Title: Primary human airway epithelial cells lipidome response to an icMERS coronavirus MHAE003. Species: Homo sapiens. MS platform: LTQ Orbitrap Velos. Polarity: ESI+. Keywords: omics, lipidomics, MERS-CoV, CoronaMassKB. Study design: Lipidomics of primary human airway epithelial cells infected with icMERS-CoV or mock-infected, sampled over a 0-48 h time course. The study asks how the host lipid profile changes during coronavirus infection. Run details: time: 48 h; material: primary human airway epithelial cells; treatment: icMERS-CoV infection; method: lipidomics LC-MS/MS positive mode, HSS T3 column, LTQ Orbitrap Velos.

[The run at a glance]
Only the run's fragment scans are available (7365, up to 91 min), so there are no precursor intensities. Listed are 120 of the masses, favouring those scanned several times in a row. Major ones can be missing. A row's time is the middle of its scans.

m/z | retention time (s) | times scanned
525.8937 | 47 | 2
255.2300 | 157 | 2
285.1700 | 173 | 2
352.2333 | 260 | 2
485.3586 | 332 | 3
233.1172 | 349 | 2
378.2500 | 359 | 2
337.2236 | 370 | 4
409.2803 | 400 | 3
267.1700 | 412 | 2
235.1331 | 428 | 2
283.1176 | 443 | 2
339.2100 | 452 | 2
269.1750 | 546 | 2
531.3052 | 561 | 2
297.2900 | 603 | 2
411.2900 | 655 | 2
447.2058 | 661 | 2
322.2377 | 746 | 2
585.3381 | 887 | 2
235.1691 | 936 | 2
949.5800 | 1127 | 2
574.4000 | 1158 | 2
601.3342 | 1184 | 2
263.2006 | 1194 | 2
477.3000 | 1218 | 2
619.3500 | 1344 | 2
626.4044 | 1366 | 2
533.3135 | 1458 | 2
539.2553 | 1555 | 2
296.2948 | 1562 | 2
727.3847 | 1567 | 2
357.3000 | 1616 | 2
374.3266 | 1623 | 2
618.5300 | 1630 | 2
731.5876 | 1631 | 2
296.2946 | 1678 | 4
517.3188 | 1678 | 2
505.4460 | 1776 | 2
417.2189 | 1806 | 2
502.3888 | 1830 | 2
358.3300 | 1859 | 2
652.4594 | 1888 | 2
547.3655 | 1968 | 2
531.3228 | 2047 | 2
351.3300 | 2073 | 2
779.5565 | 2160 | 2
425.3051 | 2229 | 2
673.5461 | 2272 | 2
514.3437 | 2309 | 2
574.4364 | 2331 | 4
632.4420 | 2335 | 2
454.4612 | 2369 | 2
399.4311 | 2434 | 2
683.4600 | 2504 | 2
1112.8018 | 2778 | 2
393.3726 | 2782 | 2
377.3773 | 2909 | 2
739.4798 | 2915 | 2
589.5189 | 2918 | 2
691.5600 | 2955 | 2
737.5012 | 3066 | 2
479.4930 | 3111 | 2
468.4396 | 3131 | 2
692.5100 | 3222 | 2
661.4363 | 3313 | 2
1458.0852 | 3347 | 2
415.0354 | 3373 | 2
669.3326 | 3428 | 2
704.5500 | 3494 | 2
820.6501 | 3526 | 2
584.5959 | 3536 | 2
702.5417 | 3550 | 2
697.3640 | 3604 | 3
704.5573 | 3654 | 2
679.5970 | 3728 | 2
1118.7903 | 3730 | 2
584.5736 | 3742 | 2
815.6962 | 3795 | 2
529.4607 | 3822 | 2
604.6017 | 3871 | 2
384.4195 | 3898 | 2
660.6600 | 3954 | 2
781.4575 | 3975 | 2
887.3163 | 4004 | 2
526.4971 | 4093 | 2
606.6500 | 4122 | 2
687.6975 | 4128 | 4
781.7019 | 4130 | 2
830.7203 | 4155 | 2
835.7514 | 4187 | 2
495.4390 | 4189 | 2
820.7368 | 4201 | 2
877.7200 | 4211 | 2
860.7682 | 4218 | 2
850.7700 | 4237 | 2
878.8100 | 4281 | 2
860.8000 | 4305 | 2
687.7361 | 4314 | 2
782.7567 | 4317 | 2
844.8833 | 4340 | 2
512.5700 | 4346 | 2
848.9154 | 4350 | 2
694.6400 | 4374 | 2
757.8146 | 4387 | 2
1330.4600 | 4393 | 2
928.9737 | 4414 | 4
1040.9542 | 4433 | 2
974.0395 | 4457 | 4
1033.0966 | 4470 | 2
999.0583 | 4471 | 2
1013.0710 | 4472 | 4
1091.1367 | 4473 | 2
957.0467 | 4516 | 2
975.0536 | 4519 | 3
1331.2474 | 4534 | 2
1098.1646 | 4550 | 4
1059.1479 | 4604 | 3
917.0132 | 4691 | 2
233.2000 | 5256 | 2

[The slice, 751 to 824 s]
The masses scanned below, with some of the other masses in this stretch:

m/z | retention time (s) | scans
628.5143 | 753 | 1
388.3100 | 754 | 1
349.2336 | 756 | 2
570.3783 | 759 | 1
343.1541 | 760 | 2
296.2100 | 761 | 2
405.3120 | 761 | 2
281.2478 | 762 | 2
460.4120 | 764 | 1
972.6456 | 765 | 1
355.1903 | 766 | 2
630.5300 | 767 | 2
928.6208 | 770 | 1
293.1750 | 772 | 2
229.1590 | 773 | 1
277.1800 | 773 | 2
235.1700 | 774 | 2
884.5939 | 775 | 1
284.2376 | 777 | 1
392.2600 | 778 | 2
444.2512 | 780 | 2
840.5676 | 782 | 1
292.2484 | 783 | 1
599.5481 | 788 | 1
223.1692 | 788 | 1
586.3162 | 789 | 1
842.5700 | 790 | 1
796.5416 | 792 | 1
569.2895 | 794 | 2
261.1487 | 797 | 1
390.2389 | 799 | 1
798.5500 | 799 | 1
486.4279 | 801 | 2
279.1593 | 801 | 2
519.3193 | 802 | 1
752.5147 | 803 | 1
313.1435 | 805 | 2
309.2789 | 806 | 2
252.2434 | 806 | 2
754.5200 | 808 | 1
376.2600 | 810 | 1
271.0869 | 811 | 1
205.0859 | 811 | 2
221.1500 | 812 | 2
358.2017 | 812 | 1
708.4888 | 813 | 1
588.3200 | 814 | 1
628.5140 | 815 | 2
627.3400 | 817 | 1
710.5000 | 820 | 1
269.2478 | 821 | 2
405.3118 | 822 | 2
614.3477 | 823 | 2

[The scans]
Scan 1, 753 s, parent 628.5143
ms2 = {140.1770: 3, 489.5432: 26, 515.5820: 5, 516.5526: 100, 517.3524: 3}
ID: Likely inorganic or metal-containing ion. This scan alone may not settle the call.

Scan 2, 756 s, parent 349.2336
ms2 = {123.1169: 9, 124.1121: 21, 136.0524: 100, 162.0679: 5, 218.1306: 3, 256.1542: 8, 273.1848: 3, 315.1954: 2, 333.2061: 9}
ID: Fragments with one fitting formula: 124.1121 C8H14N+, 123.1169 C9H15+. No formula scored well. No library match.

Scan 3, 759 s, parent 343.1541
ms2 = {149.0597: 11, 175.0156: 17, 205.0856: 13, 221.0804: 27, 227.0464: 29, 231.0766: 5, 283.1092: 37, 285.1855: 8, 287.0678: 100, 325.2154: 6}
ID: Likely metal adduct ion.

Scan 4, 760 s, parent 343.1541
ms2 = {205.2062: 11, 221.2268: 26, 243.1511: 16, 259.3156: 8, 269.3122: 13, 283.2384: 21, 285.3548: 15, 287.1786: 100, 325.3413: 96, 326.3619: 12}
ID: Best ion formula, uncertain: C20H23O5+. This scan alone may not settle the call. Much of the strong signal is not assigned to this ion.

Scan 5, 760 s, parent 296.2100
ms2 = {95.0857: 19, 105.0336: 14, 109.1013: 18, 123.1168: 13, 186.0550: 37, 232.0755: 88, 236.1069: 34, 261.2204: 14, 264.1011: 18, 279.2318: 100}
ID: Fragments with one fitting formula: 123.1168 C9H15+, 109.1013 C8H13+, 95.0857 C7H11+. No formula scored well. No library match.

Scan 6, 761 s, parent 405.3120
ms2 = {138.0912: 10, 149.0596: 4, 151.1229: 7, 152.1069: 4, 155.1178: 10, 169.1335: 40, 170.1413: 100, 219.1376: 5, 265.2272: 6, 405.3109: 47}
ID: Fragments with one fitting formula: 151.1229 C9H15N2+. Candidate ion formulas, none certain: C24H41N2O3+, score 0.18. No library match.

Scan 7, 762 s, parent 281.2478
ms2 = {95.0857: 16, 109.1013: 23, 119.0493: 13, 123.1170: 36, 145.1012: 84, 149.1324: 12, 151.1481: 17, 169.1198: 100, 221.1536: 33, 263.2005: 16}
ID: Fragments with one fitting formula: 151.1481 C11H19+, 149.1324 C11H17+, 123.1170 C9H15+, 109.1013 C8H13+, 95.0857 C7H11+. No formula scored well. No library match.

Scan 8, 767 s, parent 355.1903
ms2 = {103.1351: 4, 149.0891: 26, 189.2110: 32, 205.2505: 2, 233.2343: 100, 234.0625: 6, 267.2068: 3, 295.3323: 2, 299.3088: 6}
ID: Composition C22H27O4+; not identified further. This scan alone may not settle the call. Much of the strong signal is not assigned to this ion.

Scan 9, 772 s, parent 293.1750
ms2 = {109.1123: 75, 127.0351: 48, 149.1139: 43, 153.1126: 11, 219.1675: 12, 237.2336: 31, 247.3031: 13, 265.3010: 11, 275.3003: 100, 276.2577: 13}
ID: Composition C17H25O4+; not identified further. This scan alone may not settle the call. Much of the strong signal is not assigned to this ion.

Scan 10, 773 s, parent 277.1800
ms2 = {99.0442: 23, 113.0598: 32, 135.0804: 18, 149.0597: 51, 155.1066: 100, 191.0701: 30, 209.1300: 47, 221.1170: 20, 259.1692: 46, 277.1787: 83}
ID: Likely formula C17H24O3 ([M+H]+, ion C17H25O3+).
Peak assignments: 99.0442: C5H7O2+ | 113.0598: C6H9O2+ | 135.0804: C9H11O+ | 149.0597: C9H9O2+ | 155.1066: C9H15O2+ | 191.0701: C11H11O3+ | 221.1170: C13H17O3+ | 259.1692: C17H23O2+ | 277.1787: C17H25O3+ precursor

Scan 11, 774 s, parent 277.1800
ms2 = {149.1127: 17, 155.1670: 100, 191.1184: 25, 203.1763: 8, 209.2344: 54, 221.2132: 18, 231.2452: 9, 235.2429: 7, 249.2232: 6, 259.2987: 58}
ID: Composition C17H25O3+; not identified further. This scan alone may not settle the call. Much of the strong signal is not assigned to this ion.

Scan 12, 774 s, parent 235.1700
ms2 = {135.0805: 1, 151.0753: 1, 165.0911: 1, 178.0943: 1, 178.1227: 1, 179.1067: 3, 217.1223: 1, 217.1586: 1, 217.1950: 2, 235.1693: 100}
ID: Likely formula C15H22O2 ([M+H]+, ion C15H23O2+).
Peak assignments: 135.0805: C9H11O+ | 151.0753: C9H11O2+ | 165.0911: C10H13O2+ | 179.1067: C11H15O2+ | 217.1586: C15H21O+ | 235.1693: C15H23O2+ precursor

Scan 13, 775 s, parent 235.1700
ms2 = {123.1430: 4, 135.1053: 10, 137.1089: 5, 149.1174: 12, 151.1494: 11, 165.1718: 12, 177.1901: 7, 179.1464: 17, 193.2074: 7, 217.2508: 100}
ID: Best ion formula, uncertain: C15H23O2+. This scan alone may not settle the call. Much of the strong signal is not assigned to this ion.

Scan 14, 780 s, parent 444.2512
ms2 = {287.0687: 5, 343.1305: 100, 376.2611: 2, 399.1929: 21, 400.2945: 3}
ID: Neutral losses: C2H7N to 399.1929. Candidate ion formulas, none certain: C22H39NO6P+, score 0.40; C29H34NO3+, score 0.36; C21H38N3O5S+, score 0.14. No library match.

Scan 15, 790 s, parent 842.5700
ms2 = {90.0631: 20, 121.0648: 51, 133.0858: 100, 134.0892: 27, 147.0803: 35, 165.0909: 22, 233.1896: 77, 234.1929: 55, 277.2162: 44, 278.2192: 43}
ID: Best ion formula, uncertain: C42H82NO15+. The selected precursor is its M+2 isotope peak.

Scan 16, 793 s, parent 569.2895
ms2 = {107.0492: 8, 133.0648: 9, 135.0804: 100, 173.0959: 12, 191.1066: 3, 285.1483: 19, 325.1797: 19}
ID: Tentatively CC(C)(c1ccc(O)cc1)c1ccc(OCC(O)COc2ccc(C(C)(C)c3ccc(OCC4CO4)cc3)cc2)cc1 or a related isomer (C36H40O6, [M+H]+).
Peak assignments: 107.0492: C7H7O+ | 133.0648: C9H9O+ | 135.0804: C9H11O+ | 173.0959: C12H13O+ | 285.1483: C18H21O3+ | 325.1797: C21H25O3+

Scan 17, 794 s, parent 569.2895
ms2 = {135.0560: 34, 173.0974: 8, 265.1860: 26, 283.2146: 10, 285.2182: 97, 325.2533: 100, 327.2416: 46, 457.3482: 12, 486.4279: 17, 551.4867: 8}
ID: Best ion formula, uncertain: C36H41O6+. This scan alone may not settle the call. Much of the strong signal is not assigned to this ion.

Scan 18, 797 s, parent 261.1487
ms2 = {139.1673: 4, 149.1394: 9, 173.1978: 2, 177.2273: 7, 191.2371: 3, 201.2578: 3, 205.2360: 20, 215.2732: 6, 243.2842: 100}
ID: Composition C16H21O3+; not identified further. This scan alone may not settle the call. Much of the strong signal is not assigned to this ion.

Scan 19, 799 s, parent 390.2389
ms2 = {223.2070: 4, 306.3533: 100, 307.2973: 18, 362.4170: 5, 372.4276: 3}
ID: Best ion formula, uncertain: C21H32N3O4+. This scan alone may not settle the call. Much of the strong signal is not assigned to this ion.

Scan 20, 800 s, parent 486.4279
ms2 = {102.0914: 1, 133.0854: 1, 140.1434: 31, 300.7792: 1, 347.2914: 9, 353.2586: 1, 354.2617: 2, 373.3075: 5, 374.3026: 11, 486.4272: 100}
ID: Best ion formula, uncertain: C28H52N7+.
Peak assignments: 140.1434: C9H18N+ | 347.2914: C19H35N6+ | 373.3075: C21H37N6+ | 374.3026: C20H36N7+ | 486.4272: C28H52N7+ precursor
Chance of each structure for C28H51N7 [M+H]+: 0.22 CCCCCCCCN(c1nc(N2CCCC2)nc(N2CCCC2)n1)C1CC(C)(C)NC(C)(C)C1 | 0.78 not listed

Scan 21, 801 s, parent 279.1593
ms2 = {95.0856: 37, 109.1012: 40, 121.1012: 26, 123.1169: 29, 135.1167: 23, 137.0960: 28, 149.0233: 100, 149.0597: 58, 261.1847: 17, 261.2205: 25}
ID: Likely formula C16H22O4 ([M+H]+, ion C16H23O4+). Class: Benzene and substituted derivatives.
Peak assignments: 95.0856: C7H11+ | 109.1012: C8H13+ | 121.1012: C9H13+ | 123.1169: C9H15+ | 135.1167: C10H15+ | 137.0960: C9H13O+ | 149.0233: C8H5O3+ | 149.0597: C9H9O2+
Chance of each structure for C16H22O4 [M+H]+: 0.17 Dibutyl phthalate, CCCCOC(=O)c1ccccc1C(=O)OCCCC | 0.09 Diisobutyl phthalate, CC(C)COC(=O)c1ccccc1C(=O)OCC(C)C | 0.05 Octyl hydrogen phthalate, CCCCCCCCOC(=O)c1ccccc1C(=O)O | 0.69 not listed

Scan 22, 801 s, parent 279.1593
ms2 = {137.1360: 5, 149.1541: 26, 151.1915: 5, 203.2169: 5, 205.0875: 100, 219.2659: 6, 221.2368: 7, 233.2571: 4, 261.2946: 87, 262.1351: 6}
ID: Best ion formula, uncertain: C16H23O4+. This scan alone may not settle the call. Much of the strong signal is not assigned to this ion.

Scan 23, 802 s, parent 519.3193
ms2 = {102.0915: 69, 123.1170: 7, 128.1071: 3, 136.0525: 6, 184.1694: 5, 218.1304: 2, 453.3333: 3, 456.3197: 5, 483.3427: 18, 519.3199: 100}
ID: Neutral losses: HCl to 483.3427. Fragments with one fitting formula: 123.1170 C9H15+. No formula scored well. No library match.

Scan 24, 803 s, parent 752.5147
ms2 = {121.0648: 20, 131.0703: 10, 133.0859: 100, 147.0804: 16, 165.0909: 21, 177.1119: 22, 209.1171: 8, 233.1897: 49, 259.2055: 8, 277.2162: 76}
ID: Tentatively CC(C)(C)CC(C)(C)c1ccc(OCCOCCOCCOCCOCCOCCOCCOCCOCCOCCOCCOCCO)cc1 or a related isomer (C38H70O13, [M+NH4]+).
Peak assignments: 121.0648: C8H9O+ | 131.0703: C6H11O3+ | 133.0859: C6H13O3+ | 147.0804: C10H11O+ | 165.0909: C10H13O2+ | 177.1119: C8H17O4+ | 209.1171: C12H17O3+ | 233.1897: C16H25O+ | 259.2055: C18H27O+ | 277.2162: C18H29O2+
Chance of each structure for C38H70O13 [M+NH4]+: 0.42 CC(C)(C)CC(C)(C)c1ccc(OCCOCCOCCOCCOCCOCCOCCOCCOCCOCCOCCOCCO)cc1 | 0.17 CCCCCCCCc1ccc(OCCOCCOCCOCCOCCOCCOCCOCCOCCOCCOCCOCCO)cc1 | 0.41 not listed

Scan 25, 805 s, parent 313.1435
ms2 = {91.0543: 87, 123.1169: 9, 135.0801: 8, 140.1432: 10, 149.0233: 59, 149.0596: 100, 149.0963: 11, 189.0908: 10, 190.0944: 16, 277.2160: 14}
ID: Tentatively Benzyl butyl phthalate, CCCCOC(=O)c1ccccc1C(=O)OCc1ccccc1 or a related isomer (C19H20O4, [M+H]+).
Peak assignments: 91.0543: C7H7+ | 123.1169: C9H15+ | 135.0801: C9H11O+ | 149.0233: C8H5O3+ | 149.0596: C9H9O2+ | 149.0963: C10H13O+ | 189.0908: C12H13O2+

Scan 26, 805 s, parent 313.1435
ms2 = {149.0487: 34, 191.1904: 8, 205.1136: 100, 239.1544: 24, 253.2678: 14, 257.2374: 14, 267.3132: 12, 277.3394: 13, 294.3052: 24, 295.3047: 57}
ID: Composition C19H21O4+; not identified further. This scan alone may not settle the call. Much of the strong signal is not assigned to this ion.

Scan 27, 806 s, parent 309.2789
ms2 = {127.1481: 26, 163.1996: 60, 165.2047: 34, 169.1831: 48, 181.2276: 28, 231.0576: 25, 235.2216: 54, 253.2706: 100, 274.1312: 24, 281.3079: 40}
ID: Composition C20H37O2+; not identified further. This scan alone may not settle the call. Much of the strong signal is not assigned to this ion.

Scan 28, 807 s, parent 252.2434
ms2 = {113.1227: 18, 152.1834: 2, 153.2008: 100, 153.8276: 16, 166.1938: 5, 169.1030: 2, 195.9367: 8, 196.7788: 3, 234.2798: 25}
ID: Composition C15H30N3+; not identified further. This scan alone may not settle the call. Much of the strong signal is not assigned to this ion.

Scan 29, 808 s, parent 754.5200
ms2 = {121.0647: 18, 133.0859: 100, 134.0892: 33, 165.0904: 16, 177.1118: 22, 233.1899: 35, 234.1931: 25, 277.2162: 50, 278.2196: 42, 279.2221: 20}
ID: Best ion formula, uncertain: C38H74NO13+. The selected precursor is its M+2 isotope peak.

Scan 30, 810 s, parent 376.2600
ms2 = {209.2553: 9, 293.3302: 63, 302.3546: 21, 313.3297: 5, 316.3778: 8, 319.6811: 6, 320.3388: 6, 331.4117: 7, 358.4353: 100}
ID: Best ion formula, uncertain: C21H34N3O3+. This scan alone may not settle the call.

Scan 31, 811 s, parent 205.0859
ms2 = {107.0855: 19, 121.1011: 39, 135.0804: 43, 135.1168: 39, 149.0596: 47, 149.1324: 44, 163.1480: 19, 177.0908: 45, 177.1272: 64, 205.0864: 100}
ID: Best ion formula, uncertain: C12H13O3+.

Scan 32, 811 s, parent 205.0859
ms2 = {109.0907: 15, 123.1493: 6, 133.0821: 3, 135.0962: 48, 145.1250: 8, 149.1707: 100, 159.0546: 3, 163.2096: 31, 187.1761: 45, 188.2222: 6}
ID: Best ion formula, uncertain: C12H13O3+. This scan alone may not settle the call. Much of the strong signal is not assigned to this ion.

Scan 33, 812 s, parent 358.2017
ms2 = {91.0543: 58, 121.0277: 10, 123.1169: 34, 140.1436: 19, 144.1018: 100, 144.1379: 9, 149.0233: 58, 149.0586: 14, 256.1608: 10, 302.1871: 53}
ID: Candidate ion formulas, none certain: C21H28NO4+, score 0.58. Under C21H28NO4+: assigned ions: 149.0586 C9H9O2+, 149.0233 C8H5O3+, 123.1169 C9H15+, 121.0277 C7H5O2+, 91.0543 C7H7+. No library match.

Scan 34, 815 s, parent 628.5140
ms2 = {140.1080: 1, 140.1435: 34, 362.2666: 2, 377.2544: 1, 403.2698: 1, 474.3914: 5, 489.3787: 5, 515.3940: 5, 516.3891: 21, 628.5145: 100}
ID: Candidate ion formulas, none certain: C36H70NO7+, score 0.56. Under C36H70NO7+: assigned product ions: 516.3891 C28H54NO7+, 515.3940 C29H55O7+, 489.3787 C27H53O7+, 377.2544 C19H37O7+, 140.1435 C9H18N+, 140.1080 C8H14NO+. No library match.

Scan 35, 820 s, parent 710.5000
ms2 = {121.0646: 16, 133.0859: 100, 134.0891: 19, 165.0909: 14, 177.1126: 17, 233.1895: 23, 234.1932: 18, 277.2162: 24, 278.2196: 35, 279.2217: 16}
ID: Best ion formula, uncertain: C34H73NNaO12+. This ion alone may not settle the call.
Peak assignments: 121.0646: C8H9O+ | 133.0859: C6H13O3+ | 165.0909: C10H13O2+ | 177.1126: C8H17O4+ | 233.1895: C16H25O+ | 277.2162: C18H29O2+

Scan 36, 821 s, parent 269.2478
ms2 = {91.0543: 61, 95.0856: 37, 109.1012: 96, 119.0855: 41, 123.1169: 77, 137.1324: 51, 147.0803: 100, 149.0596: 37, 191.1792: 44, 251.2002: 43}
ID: Likely formula C17H32O2 ([M+H]+, ion C17H33O2+). This scan alone may not settle the call.
Peak assignments: 91.0543: C7H7+ | 95.0856: C7H11+ | 109.1012: C8H13+ | 119.0855: C9H11+ | 123.1169: C9H15+ | 137.1324: C10H17+ | 191.1792: C14H23+

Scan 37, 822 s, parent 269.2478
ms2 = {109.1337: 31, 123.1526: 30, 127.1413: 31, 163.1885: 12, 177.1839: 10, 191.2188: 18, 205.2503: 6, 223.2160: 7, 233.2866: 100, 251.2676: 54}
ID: Composition C17H33O2+; not identified further. This scan alone may not settle the call. Much of the strong signal is not assigned to this ion.

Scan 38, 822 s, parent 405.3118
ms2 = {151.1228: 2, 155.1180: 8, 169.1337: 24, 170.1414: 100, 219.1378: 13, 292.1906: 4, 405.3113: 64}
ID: Best ion formula, uncertain: C24H41N2O3+. This scan alone may not settle the call.
Peak assignments: 155.1180: C8H15N2O+ | 169.1337: C9H17N2O+ | 219.1378: C14H19O2+ | 405.3113: C24H41N2O3+ precursor

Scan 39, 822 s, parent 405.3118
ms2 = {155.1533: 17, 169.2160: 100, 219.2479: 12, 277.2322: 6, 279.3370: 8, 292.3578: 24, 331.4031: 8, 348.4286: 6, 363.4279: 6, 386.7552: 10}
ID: Best ion formula, uncertain: C24H41N2O3+. This scan alone may not settle the call. Much of the strong signal is not assigned to this ion.

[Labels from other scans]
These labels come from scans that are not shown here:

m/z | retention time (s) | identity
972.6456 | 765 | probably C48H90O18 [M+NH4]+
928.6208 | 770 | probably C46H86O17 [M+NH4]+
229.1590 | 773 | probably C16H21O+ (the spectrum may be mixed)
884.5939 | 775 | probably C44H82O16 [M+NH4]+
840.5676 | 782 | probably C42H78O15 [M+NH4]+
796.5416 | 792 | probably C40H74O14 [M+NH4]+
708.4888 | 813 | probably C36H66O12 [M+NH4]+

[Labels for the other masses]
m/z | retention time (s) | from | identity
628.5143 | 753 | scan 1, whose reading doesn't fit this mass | unknown
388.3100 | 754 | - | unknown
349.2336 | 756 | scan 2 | unknown
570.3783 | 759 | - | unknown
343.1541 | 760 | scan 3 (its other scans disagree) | probably a metal adduct ion
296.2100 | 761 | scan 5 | unknown
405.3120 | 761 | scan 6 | unknown
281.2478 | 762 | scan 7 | unknown
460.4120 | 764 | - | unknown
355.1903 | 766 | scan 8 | probably C22H27O4+ (the spectrum may be mixed)
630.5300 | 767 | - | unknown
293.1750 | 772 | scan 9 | probably C17H25O4+ (the spectrum may be mixed)
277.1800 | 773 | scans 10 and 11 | probably C17H24O3 [M+H]+
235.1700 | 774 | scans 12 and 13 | probably C15H22O2 [M+H]+
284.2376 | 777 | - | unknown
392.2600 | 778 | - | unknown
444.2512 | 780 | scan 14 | unknown
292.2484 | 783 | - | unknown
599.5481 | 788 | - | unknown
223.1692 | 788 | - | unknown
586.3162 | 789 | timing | probably [M+NH4]+ of the molecule that gives 569.2895 (C36H40O6), usually a lab contaminant
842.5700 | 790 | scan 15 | perhaps an isotope peak of C42H82NO15+
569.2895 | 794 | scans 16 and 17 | tentatively CC(C)(c1ccc(O)cc1)c1ccc(OCC(O)COc2ccc(C(C)(C)c3ccc(OCC4CO4)cc3)cc2)cc1 or an isomer, C36H40O6 [M+H]+, usually a lab contaminant
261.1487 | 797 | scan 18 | probably C16H21O3+ (the spectrum may be mixed)
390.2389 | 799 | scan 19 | tentatively C21H32N3O4+ (the spectrum may be mixed)
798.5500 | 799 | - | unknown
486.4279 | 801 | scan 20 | tentatively C28H52N7+
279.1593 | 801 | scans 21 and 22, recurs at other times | probably C16H22O4 [M+H]+ (perhaps background, or a peak's tail)
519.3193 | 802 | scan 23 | unknown
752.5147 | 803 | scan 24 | tentatively CC(C)(C)CC(C)(C)c1ccc(OCCOCCOCCOCCOCCOCCOCCOCCOCCOCCOCCOCCO)cc1 or an isomer, C38H70O13 [M+NH4]+, usually a lab contaminant
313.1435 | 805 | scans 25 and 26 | tentatively Benzyl butyl phthalate or an isomer, C19H20O4 [M+H]+, usually a lab contaminant
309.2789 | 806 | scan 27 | probably C20H37O2+ (the spectrum may be mixed)
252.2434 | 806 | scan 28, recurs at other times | probably C15H30N3+ (the spectrum may be mixed) (perhaps background, or a peak's tail)
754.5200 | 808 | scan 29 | perhaps an isotope peak of C38H74NO13+
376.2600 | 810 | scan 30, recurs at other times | tentatively C21H34N3O3+ (perhaps background, or a peak's tail)
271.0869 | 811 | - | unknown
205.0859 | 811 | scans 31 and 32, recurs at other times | tentatively C12H13O3+ (perhaps background, or a peak's tail)
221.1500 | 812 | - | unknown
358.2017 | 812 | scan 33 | unknown
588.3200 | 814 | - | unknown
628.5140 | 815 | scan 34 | unknown
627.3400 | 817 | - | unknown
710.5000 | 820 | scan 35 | tentatively C34H73NNaO12+
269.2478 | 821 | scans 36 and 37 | probably C17H32O2 [M+H]+
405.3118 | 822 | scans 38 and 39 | tentatively C24H41N2O3+
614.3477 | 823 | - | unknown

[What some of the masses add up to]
- At 794 s, 2 masses probably come from one molecule, tentatively CC(C)(c1ccc(O)cc1)c1ccc(OCC(O)COc2ccc(C(C)(C)c3ccc(OCC4CO4)cc3)cc2)cc1 or an isomer (C36H40O6), usually a lab contaminant: 569.2895 [M+H]+ and 586.3162 [M+NH4]+.